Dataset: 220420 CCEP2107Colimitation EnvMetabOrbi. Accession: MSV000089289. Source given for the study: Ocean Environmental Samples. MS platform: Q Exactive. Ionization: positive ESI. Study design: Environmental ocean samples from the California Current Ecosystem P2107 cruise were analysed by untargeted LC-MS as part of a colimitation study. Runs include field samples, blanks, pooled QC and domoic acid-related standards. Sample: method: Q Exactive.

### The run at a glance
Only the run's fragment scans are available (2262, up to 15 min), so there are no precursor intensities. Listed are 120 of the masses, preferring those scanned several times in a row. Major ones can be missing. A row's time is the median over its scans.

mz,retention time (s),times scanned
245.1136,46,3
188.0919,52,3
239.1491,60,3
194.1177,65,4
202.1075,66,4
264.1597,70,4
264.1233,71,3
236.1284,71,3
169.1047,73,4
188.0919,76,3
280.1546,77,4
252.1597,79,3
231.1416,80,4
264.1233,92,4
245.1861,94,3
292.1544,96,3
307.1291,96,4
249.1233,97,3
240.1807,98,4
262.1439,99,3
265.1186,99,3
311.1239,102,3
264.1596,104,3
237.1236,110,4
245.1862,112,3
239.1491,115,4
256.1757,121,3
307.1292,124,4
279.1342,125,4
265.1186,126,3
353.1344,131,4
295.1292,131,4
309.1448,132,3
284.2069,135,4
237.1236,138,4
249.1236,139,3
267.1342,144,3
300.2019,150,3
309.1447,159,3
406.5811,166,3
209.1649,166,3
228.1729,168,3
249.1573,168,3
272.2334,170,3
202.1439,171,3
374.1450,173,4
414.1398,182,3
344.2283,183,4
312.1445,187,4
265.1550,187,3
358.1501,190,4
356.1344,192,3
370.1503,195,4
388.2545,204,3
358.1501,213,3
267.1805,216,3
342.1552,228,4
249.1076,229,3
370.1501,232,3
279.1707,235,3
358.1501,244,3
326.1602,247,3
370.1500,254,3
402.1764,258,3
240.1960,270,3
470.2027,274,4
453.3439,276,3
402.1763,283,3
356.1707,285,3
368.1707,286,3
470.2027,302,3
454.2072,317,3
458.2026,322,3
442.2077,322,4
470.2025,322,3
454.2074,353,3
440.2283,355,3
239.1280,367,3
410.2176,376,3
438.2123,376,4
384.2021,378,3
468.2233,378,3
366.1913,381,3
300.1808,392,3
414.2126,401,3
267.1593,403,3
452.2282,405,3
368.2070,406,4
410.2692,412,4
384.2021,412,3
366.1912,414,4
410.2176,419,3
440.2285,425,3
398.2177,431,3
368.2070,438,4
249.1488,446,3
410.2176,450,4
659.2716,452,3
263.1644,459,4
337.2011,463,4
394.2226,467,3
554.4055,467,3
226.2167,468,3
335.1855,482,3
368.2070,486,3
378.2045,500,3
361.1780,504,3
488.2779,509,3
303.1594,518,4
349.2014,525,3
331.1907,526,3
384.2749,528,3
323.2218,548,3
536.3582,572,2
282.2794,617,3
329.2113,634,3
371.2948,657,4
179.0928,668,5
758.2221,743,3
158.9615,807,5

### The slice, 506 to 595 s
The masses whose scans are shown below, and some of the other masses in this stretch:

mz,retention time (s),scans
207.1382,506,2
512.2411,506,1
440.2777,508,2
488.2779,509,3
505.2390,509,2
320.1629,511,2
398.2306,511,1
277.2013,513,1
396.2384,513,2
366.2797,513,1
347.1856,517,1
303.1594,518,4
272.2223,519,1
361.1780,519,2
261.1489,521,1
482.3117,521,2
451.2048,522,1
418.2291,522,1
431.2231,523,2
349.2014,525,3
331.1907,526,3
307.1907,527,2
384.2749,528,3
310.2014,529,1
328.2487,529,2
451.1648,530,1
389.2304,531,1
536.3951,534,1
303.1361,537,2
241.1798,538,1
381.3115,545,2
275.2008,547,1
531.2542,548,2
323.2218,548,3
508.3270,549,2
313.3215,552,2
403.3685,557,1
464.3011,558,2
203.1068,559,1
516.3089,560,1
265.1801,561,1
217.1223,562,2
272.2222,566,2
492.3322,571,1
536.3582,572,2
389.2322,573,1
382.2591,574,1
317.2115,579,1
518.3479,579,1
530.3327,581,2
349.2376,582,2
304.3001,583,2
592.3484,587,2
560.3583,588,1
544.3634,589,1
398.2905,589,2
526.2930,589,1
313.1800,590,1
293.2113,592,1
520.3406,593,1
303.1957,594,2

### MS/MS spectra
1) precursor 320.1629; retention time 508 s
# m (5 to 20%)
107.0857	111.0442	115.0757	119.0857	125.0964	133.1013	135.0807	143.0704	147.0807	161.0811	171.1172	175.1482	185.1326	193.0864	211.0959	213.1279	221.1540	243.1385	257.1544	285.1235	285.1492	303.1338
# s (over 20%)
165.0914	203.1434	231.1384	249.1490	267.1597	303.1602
Tentative composition C15H27ClNO4+. Confidence 0.75.
Assigned peaks:
  285.1492: C15H24ClNO2+•
  221.1540: C14H21O2+
  203.1434: C14H19O+
  185.1326: C14H17+
  175.1482: C13H19+
  171.1172: C13H15+
  165.0914: C10H13O2+
  161.0811: C7H13O4+
  147.0807: C10H11O+
  143.0704: C7H11O3+
  135.0807: C9H11O+
  125.0964: C8H13O+
  119.0857: C9H11+
  115.0757: C6H11O2+
  111.0442: C6H7O2+
  107.0857: C8H11+

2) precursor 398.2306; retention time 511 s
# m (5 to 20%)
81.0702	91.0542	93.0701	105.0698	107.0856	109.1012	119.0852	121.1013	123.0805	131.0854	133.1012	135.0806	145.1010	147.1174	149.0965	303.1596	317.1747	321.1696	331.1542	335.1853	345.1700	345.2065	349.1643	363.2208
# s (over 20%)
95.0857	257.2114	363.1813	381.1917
LPE 12:0, C17H36NO7P, [M+H]+; lysophosphatidylethanolamine by its class-specific fragments.
Assigned peaks:
  257.2114: C15H29O3+
  149.0965: C10H13O+
  147.1174: C11H15+
  135.0806: C9H11O+
  131.0854: C10H11+
  123.0805: C8H11O+
  121.1013: C9H13+
  119.0852: C9H11+
  109.1012: C8H13+
  107.0856: C8H11+
  105.0698: C8H9+
  95.0857: C7H11+
  93.0701: C7H9+
  91.0542: C7H7+
  81.0702: C6H9+

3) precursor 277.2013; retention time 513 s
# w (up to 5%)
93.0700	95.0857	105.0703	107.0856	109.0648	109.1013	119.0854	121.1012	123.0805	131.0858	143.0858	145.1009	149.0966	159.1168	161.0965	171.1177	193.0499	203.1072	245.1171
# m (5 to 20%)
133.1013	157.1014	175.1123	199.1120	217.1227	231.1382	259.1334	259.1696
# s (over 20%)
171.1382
Ion C14H29O5+, likely [M+H]+ of C14H28O5; structure open. Confidence 0.97.
Structure candidates for C14H28O5 [M+H]+, most likely first:
  2-[2-(2-hydroxyethoxy)ethoxy]ethyl octanoate, CCCCCCCC(=O)OCCOCCOCCO, p=18%
  not listed, p=82%
Assigned peaks:
  175.1123: C12H15O+
  171.1382: C10H19O2+
  159.1168: C12H15+
  149.0966: C10H13O+
  121.1012: C9H13+
  119.0854: C9H11+
  107.0856: C8H11+

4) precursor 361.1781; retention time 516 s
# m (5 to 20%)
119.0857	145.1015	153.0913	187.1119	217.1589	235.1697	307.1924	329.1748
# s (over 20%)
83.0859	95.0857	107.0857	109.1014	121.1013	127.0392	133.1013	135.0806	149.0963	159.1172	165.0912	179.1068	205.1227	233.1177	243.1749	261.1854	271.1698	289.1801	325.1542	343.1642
Tentative composition C18H30ClO5+. Another ion of the same compound would help confirm this. Confidence 0.50.
Assigned peaks:
  289.1801: C18H25O3+
  271.1698: C18H23O2+
  261.1854: C17H25O2+
  243.1749: C17H23O+
  235.1697: C15H23O2+
  217.1589: C15H21O+
  187.1119: C13H15O+
  179.1068: C11H15O2+
  165.0912: C10H13O2+
  159.1172: C12H15+
  153.0913: C9H13O2+
  149.0963: C10H13O+
  135.0806: C9H11O+
  127.0392: C6H7O3+
  121.1013: C9H13+
  119.0857: C9H11+
  109.1014: C8H13+
  107.0857: C8H11+
  95.0857: C7H11+
  83.0859: C6H11+

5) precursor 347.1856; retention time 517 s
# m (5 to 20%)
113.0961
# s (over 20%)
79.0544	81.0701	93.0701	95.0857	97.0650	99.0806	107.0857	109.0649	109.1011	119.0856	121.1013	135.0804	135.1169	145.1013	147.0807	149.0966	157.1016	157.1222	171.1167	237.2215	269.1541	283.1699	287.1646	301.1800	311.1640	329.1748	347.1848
Ion formula C20H27O5+; adduct and structure open. Confidence 1.00.
Assigned peaks:
  347.1848: C20H27O5+ (precursor)
  329.1748: C20H25O4+ (H2O lost)
  311.1640: C20H23O3+ (2 H2O lost)
  301.1800: C19H25O3+ (CH2O2 lost)
  287.1646: C18H23O3+ (C2H4O2 lost)
  283.1699: C19H23O2+ (CH2O2 + H2O lost)
  269.1541: C18H21O2+ (C2H6O3 lost)
  171.1167: C13H15+
  157.1222: C9H17O2+
  157.1016: C12H13+
  149.0966: C10H13O+
  147.0807: C10H11O+
  135.1169: C10H15+
  135.0804: C9H11O+
  121.1013: C9H13+
  119.0856: C9H11+
  113.0961: C7H13O+
  109.1011: C8H13+
  109.0649: C7H9O+
  107.0857: C8H11+
  99.0806: C6H11O+
  97.0650: C6H9O+
  95.0857: C7H11+
  93.0701: C7H9+
  81.0701: C6H9+
  79.0544: C6H7+

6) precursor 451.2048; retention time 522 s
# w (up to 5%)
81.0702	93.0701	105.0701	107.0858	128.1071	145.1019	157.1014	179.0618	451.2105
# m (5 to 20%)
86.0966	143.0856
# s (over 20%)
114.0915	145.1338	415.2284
Mass differences fit HCl to 415.2284. By mass alone: 145.1338 C7H17N2O+, 143.0856 C11H11+, 114.0915 C6H12NO+, 86.0966 C5H12N+.

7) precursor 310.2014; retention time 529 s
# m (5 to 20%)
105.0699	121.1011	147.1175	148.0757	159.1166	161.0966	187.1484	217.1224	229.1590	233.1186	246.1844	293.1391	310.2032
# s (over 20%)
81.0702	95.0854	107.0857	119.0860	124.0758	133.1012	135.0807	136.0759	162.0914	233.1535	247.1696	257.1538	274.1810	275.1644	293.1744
Ion formula C17H28NO4+; adduct and structure open. Confidence 0.98.
Assigned peaks:
  310.2032: C17H28NO4+ (precursor)
  293.1744: C17H25O4+ (NH3 lost)
  275.1644: C17H23O3+ (H2O + NH3 lost)
  274.1810: C17H24NO2+ (2 H2O lost)
  257.1538: C17H21O2+ (2 H2O + NH3 lost)
  247.1696: C16H23O2+ (CH5NO2 lost)
  233.1535: C15H21O2+ (C2H7NO2 lost)
  229.1590: C16H21O+
  217.1224: C14H17O2+
  187.1484: C14H19+
  162.0914: C10H12NO+
  161.0966: C11H13O+
  159.1166: C12H15+
  147.1175: C11H15+
  135.0807: C9H11O+
  121.1011: C9H13+
  119.0860: C9H11+
  107.0857: C8H11+
  105.0699: C8H9+
  95.0854: C7H11+
  81.0702: C6H9+

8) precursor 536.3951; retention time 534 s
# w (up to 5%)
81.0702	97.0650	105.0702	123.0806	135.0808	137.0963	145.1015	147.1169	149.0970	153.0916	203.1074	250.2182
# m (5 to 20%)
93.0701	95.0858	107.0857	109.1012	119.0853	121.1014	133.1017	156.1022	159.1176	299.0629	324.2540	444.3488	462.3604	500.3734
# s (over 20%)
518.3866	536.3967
Ion formula C31H54NO6+; adduct and structure open. Confidence 0.99.
Assigned peaks:
  536.3967: C31H54NO6+ (precursor)
  500.3734: C31H50NO4+ (2 H2O lost)
  444.3488: C28H46NO3+ (C3H8O3 lost)
  324.2540: C19H34NO3+
  203.1074: C13H15O2+
  159.1176: C12H15+
  156.1022: C8H14NO2+
  153.0916: C9H13O2+
  149.0970: C10H13O+
  147.1169: C11H15+
  137.0963: C9H13O+
  135.0808: C9H11O+
  123.0806: C8H11O+
  121.1014: C9H13+
  119.0853: C9H11+
  109.1012: C8H13+
  107.0857: C8H11+
  105.0702: C8H9+
  97.0650: C6H9O+
  95.0858: C7H11+
  93.0701: C7H9+
  81.0702: C6H9+

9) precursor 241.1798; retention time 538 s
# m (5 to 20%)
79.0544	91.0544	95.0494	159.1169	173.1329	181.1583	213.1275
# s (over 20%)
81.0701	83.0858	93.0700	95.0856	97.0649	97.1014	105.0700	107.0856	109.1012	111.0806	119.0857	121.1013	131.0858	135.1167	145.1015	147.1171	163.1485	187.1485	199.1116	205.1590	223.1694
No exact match. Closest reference: FA 18:2;O3 ([M+H-H2O]+ 311.2217), shifted by -70.0419 (-C4H6O). Ion formula C14H25O3+. The scaffold is a hypothesis.
Assigned peaks:
  223.1694: C14H23O2+ (H2O lost)
  205.1590: C14H21O+ (2 H2O lost)
  187.1485: C14H19+ (3 H2O lost)
  173.1329: C13H17+
  159.1169: C12H15+
  147.1171: C11H15+
  135.1167: C10H15+
  131.0858: C10H11+
  121.1013: C9H13+
  119.0857: C9H11+
  111.0806: C7H11O+
  109.1012: C8H13+
  107.0856: C8H11+
  105.0700: C8H9+
  97.1014: C7H13+
  97.0649: C6H9O+
  95.0856: C7H11+
  95.0494: C6H7O+
  93.0700: C7H9+
  91.0544: C7H7+
  83.0858: C6H11+
  81.0701: C6H9+
  79.0544: C6H7+

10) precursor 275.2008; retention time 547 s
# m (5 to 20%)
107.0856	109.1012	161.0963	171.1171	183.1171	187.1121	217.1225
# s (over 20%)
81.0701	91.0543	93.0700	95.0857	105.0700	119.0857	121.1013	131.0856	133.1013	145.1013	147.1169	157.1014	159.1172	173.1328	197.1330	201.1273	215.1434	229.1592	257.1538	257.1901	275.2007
Ion formula C18H27O2+; adduct and structure open. Confidence 1.00. Likely class: Fatty Acyls.
Assigned peaks:
  275.2007: C18H27O2+ (precursor)
  257.1901: C18H25O+ (H2O lost)
  229.1592: C16H21O+ (C2H6O lost)
  217.1225: C14H17O2+ (C4H10 lost)
  215.1434: C15H19O+ (C3H8O lost)
  201.1273: C14H17O+ (C4H10O lost)
  197.1330: C15H17+
  187.1121: C13H15O+ (C5H12O lost)
  173.1328: C13H17+
  171.1171: C13H15+
  161.0963: C11H13O+
  159.1172: C12H15+
  157.1014: C12H13+
  147.1169: C11H15+
  131.0856: C10H11+
  121.1013: C9H13+
  119.0857: C9H11+
  109.1012: C8H13+
  107.0856: C8H11+
  105.0700: C8H9+
  95.0857: C7H11+
  93.0700: C7H9+
  91.0543: C7H7+
  81.0701: C6H9+

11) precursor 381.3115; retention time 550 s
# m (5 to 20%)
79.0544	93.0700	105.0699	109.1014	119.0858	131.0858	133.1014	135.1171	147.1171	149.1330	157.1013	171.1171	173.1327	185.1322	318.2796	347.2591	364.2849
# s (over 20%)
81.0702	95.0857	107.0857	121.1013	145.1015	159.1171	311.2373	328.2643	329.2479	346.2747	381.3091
Tentative composition C22H41N2O3+. The call may need more than this one scan. Confidence 0.69.
Assigned peaks:
  381.3091: C22H41N2O3+ (precursor)
  364.2849: C22H38NO3+ (NH3 lost)
  346.2747: C22H36NO2+ (H2O + NH3 lost)
  328.2643: C22H34NO+ (2 H2O + NH3 lost)
  318.2796: C21H36NO+ (CH5NO2 lost)
  185.1322: C14H17+
  173.1327: C13H17+
  171.1171: C13H15+
  159.1171: C12H15+
  157.1013: C12H13+
  149.1330: C11H17+
  147.1171: C11H15+
  135.1171: C10H15+
  131.0858: C10H11+
  121.1013: C9H13+
  119.0858: C9H11+
  109.1014: C8H13+
  107.0857: C8H11+
  105.0699: C8H9+
  95.0857: C7H11+
  93.0700: C7H9+
  81.0702: C6H9+
  79.0544: C6H7+

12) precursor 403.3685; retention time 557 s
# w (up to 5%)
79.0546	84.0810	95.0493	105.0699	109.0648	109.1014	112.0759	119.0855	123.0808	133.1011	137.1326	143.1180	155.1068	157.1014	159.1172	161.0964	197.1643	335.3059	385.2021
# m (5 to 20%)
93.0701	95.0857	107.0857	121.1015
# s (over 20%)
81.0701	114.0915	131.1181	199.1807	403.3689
Ion C26H47N2O+, likely [M+H]+ of C26H46N2O; structure open. Confidence 0.98. Likely class: Prenol lipids.
Structure candidates for C26H46N2O [M+H]+, most likely first:
  CC(=O)NCCCCN(CC=C(C)C)CC=C(C)CCC=C(C)CCC=C(C)C (in silico), p=16%
  not listed, p=84%
Assigned peaks:
  403.3689: C26H47N2O+ (precursor)
  199.1807: C11H23N2O+
  143.1180: C7H15N2O+
  137.1326: C10H17+
  131.1181: C6H15N2O+
  121.1015: C9H13+
  119.0855: C9H11+
  114.0915: C6H12NO+
  109.1014: C8H13+
  107.0857: C8H11+
  95.0857: C7H11+
  93.0701: C7H9+
  81.0701: C6H9+
  79.0546: C6H7+

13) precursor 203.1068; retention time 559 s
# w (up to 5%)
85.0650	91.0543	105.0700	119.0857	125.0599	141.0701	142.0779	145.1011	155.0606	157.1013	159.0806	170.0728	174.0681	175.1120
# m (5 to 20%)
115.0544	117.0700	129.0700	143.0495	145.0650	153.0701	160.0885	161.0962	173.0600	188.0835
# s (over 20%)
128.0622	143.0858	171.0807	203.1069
Ion formula C13H15O2+; adduct and structure open. Confidence 1.00.
Assigned peaks:
  203.1069: C13H15O2+ (precursor)
  188.0835: C12H12O2+•
  173.0600: C11H9O2+ (C2H6 lost)
  171.0807: C12H11O+ (CH4O lost)
  161.0962: C11H13O+ (C2H2O lost)
  153.0701: C12H9+
  145.0650: C10H9O+ (C3H6O lost)
  143.0858: C11H11+ (C2H4O2 lost)
  143.0495: C10H7O+ (C3H8O lost)
  141.0701: C11H9+ (C2H6O2 lost)
  129.0700: C10H9+ (C3H6O2 lost)
  128.0622: C10H8+•
  125.0599: C7H9O2+ (C6H6 lost)
  119.0857: C9H11+ (C4H4O2 lost)
  117.0700: C9H9+ (C4H6O2 lost)
  115.0544: C9H7+ (C4H8O2 lost)
  105.0700: C8H9+ (C5H6O2 lost)

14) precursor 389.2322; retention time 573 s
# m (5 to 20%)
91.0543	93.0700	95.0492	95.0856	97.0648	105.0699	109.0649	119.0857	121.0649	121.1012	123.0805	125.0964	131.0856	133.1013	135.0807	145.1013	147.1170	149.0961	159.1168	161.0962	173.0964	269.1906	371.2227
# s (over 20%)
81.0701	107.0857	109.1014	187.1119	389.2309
Ion C23H33O5+, likely [M+H]+ of C23H32O5; structure open. Confidence 0.88. Likely class: Prenol lipids.
Assigned peaks:
  389.2309: C23H33O5+ (precursor)
  371.2227: C23H31O4+ (H2O lost)
  269.1906: C19H25O+
  187.1119: C13H15O+
  173.0964: C12H13O+
  161.0962: C11H13O+
  159.1168: C12H15+
  149.0961: C10H13O+
  147.1170: C11H15+
  135.0807: C9H11O+
  131.0856: C10H11+
  125.0964: C8H13O+
  123.0805: C8H11O+
  121.1012: C9H13+
  121.0649: C8H9O+
  119.0857: C9H11+
  109.1014: C8H13+
  109.0649: C7H9O+
  107.0857: C8H11+
  105.0699: C8H9+
  97.0648: C6H9O+
  95.0856: C7H11+
  95.0492: C6H7O+
  93.0700: C7H9+
  91.0543: C7H7+
  81.0701: C6H9+

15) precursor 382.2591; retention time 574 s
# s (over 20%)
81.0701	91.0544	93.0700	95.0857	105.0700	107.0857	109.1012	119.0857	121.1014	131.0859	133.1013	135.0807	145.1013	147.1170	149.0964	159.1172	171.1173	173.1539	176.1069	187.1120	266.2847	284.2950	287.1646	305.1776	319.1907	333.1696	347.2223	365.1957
Tentative composition C21H36NO5+. Confidence 0.89.
Assigned peaks:
  347.2223: C21H31O4+ (H2O + NH3 lost)
  319.1907: C19H27O4+
  287.1646: C18H23O3+
  266.2847: C18H36N+
  187.1120: C13H15O+
  176.1069: C11H14NO+
  173.1539: C10H21O2+
  171.1173: C13H15+
  159.1172: C12H15+
  149.0964: C10H13O+
  147.1170: C11H15+
  135.0807: C9H11O+
  131.0859: C10H11+
  121.1014: C9H13+
  119.0857: C9H11+
  109.1012: C8H13+
  107.0857: C8H11+
  105.0700: C8H9+
  95.0857: C7H11+
  93.0700: C7H9+
  91.0544: C7H7+
  81.0701: C6H9+

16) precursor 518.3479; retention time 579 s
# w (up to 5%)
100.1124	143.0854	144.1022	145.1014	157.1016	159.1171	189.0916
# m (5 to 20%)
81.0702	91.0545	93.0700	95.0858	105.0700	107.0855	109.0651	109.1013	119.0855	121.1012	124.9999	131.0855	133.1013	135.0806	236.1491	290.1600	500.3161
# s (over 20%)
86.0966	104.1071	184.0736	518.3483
Formula only (level 4): ion C30H48NO6+; adduct uncertain.
Assigned peaks:
  518.3483: C30H48NO6+ (precursor)
  290.1600: C13H24NO6+
  236.1491: C10H22NO5+
  189.0916: C12H13O2+
  159.1171: C12H15+
  157.1016: C12H13+
  144.1022: C7H14NO2+
  143.0854: C11H11+
  135.0806: C9H11O+
  131.0855: C10H11+
  121.1012: C9H13+
  119.0855: C9H11+
  109.1013: C8H13+
  109.0651: C7H9O+
  107.0855: C8H11+
  105.0700: C8H9+
  104.1071: C5H14NO+
  100.1124: C6H14N+
  95.0858: C7H11+
  93.0700: C7H9+
  91.0545: C7H7+
  86.0966: C5H12N+
  81.0702: C6H9+

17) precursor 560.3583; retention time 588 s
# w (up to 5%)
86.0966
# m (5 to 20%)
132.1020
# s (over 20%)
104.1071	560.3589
Formula only (level 4): ion C32H50NO7+; adduct uncertain.
Assigned peaks:
  560.3589: C32H50NO7+ (precursor)
  132.1020: C6H14NO2+
  104.1071: C5H14NO+
  86.0966: C5H12N+

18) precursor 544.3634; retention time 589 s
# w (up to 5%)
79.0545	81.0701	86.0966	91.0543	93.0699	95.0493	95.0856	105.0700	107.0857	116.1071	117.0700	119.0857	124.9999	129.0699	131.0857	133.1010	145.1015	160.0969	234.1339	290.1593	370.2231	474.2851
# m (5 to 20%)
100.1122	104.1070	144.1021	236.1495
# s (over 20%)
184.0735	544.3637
Level 4: C32H50NO6+.
Assigned peaks:
  544.3637: C32H50NO6+ (precursor)
  474.2851: C27H40NO6+ (C5H10 lost)
  370.2231: C19H32NO6+
  290.1593: C13H24NO6+
  236.1495: C10H22NO5+
  234.1339: C10H20NO5+
  160.0969: C7H14NO3+
  131.0857: C10H11+
  129.0699: C10H9+
  119.0857: C9H11+
  117.0700: C9H9+
  107.0857: C8H11+
  105.0700: C8H9+
  95.0856: C7H11+
  95.0493: C6H7O+
  93.0699: C7H9+
  91.0543: C7H7+
  81.0701: C6H9+
  79.0545: C6H7+

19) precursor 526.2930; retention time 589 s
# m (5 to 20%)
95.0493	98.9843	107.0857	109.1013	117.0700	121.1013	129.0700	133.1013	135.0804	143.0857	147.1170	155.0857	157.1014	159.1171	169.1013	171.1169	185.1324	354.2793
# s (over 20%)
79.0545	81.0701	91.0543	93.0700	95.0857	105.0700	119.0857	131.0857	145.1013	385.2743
Ion formula C27H45NO7P+; adduct and structure open. Confidence 0.99. Likely class: Glycerophospholipids.
Assigned peaks:
  385.2743: C25H37O3+
  354.2793: C24H36NO+
  185.1324: C14H17+
  171.1169: C13H15+
  169.1013: C13H13+
  159.1171: C12H15+
  157.1014: C12H13+
  155.0857: C12H11+
  147.1170: C11H15+
  143.0857: C11H11+
  135.0804: C9H11O+
  131.0857: C10H11+
  129.0700: C10H9+
  121.1013: C9H13+
  119.0857: C9H11+
  117.0700: C9H9+
  109.1013: C8H13+
  107.0857: C8H11+
  105.0700: C8H9+
  98.9843: H4O4P+
  95.0857: C7H11+
  95.0493: C6H7O+
  93.0700: C7H9+
  91.0543: C7H7+
  81.0701: C6H9+
  79.0545: C6H7+

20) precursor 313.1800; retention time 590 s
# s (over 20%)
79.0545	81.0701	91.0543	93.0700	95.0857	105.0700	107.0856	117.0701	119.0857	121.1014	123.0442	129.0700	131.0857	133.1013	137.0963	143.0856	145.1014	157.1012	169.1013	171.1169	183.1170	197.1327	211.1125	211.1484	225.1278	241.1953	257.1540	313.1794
Ion formula C20H25O3+; adduct and structure open. Confidence 1.00.
Assigned peaks:
  313.1794: C20H25O3+ (precursor)
  257.1540: C17H21O2+ (C3H4O lost)
  241.1953: C18H25+ (C2O3 lost)
  225.1278: C16H17O+ (C4H8O2 lost)
  211.1484: C16H19+
  211.1125: C15H15O+
  197.1327: C15H17+
  183.1170: C14H15+
  171.1169: C13H15+
  169.1013: C13H13+
  157.1012: C12H13+
  143.0856: C11H11+
  137.0963: C9H13O+
  131.0857: C10H11+
  129.0700: C10H9+
  123.0442: C7H7O2+
  121.1014: C9H13+
  119.0857: C9H11+
  117.0701: C9H9+
  107.0856: C8H11+
  105.0700: C8H9+
  95.0857: C7H11+
  93.0700: C7H9+
  91.0543: C7H7+
  81.0701: C6H9+
  79.0545: C6H7+

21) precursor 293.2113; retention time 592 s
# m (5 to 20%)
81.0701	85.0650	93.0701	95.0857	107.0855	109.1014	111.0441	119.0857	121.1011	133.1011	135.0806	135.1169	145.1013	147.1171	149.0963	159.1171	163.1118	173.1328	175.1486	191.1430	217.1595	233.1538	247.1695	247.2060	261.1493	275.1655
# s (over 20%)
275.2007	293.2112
Ion formula C18H29O3+; adduct and structure open. Confidence 1.00.
Structure candidates for C18H28O3 [M+H]+, most likely first:
  FA 18:4+1O, CCC=CCC1C(=O)C=CC1CCCCCCCC(=O)O, p=15%
  not listed, p=85%
Assigned peaks:
  293.2112: C18H29O3+ (precursor)
  275.2007: C18H27O2+ (H2O lost)
  247.2060: C17H27O+ (CH2O2 lost)
  247.1695: C16H23O2+ (C2H6O lost)
  233.1538: C15H21O2+ (C3H8O lost)
  217.1595: C15H21O+ (C3H8O2 lost)
  191.1430: C13H19O+
  175.1486: C13H19+
  173.1328: C13H17+
  163.1118: C11H15O+
  159.1171: C12H15+
  149.0963: C10H13O+
  147.1171: C11H15+
  135.1169: C10H15+
  135.0806: C9H11O+
  121.1011: C9H13+
  119.0857: C9H11+
  111.0441: C6H7O2+
  109.1014: C8H13+
  107.0855: C8H11+
  95.0857: C7H11+
  93.0701: C7H9+
  85.0650: C5H9O+
  81.0701: C6H9+

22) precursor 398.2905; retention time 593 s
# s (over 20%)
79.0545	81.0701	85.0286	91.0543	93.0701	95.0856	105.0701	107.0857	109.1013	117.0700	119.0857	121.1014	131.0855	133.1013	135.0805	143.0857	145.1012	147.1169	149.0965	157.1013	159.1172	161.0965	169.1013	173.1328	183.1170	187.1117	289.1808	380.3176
Ion formula C22H40NO5+; adduct and structure open. Confidence 1.00.
Assigned peaks:
  187.1117: C13H15O+
  183.1170: C14H15+
  173.1328: C13H17+
  169.1013: C13H13+
  161.0965: C11H13O+
  159.1172: C12H15+
  157.1013: C12H13+
  149.0965: C10H13O+
  147.1169: C11H15+
  143.0857: C11H11+
  135.0805: C9H11O+
  131.0855: C10H11+
  121.1014: C9H13+
  119.0857: C9H11+
  117.0700: C9H9+
  109.1013: C8H13+
  107.0857: C8H11+
  105.0701: C8H9+
  95.0856: C7H11+
  93.0701: C7H9+
  91.0543: C7H7+
  85.0286: C4H5O2+
  81.0701: C6H9+
  79.0545: C6H7+

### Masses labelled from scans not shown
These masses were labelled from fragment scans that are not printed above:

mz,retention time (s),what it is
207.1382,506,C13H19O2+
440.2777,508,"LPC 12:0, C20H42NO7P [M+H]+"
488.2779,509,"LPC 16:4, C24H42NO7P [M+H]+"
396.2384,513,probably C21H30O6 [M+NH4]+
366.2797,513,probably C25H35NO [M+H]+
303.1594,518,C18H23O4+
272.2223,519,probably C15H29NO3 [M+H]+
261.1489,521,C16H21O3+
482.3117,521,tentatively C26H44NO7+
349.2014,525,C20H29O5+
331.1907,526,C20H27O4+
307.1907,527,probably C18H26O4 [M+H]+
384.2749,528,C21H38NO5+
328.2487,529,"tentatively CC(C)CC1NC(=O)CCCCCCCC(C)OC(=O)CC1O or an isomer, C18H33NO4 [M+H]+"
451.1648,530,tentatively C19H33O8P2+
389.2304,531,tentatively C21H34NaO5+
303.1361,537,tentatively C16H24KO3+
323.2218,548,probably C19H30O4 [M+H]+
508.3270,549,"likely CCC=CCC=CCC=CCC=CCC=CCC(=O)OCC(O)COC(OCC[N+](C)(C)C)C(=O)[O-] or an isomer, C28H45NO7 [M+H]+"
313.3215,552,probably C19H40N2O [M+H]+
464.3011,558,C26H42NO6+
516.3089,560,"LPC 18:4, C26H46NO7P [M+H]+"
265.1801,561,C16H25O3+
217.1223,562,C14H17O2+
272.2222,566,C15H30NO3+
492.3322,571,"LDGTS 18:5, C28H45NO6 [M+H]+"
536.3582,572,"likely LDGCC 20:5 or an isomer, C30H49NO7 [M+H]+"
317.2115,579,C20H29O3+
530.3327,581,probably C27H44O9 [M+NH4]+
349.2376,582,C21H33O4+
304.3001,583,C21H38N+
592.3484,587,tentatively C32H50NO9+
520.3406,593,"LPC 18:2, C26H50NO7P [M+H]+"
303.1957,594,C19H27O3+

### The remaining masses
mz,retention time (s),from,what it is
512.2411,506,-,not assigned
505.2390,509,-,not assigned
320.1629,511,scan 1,tentatively C15H27ClNO4+
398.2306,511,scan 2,"LPE 12:0, C17H36NO7P [M+H]+"
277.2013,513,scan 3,probably C14H28O5 [M+H]+
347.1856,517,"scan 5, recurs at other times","C20H27O5+ (perhaps background, or a peak's tail)"
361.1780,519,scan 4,tentatively C18H30ClO5+
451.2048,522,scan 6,not assigned
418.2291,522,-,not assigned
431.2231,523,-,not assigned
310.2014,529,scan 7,C17H28NO4+
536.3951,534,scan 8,C31H54NO6+
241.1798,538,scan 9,C14H25O3+
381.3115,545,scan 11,tentatively C22H41N2O3+
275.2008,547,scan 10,C18H27O2+
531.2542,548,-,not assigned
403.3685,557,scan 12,probably C26H46N2O [M+H]+
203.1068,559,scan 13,C13H15O2+
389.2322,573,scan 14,probably C23H32O5 [M+H]+
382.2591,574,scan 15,tentatively C21H36NO5+
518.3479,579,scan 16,C30H48NO6+
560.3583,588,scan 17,C32H50NO7+
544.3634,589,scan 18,C32H50NO6+
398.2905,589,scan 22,C22H40NO5+
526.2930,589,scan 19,C27H45NO7P+
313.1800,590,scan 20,C20H25O3+
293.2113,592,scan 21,C18H29O3+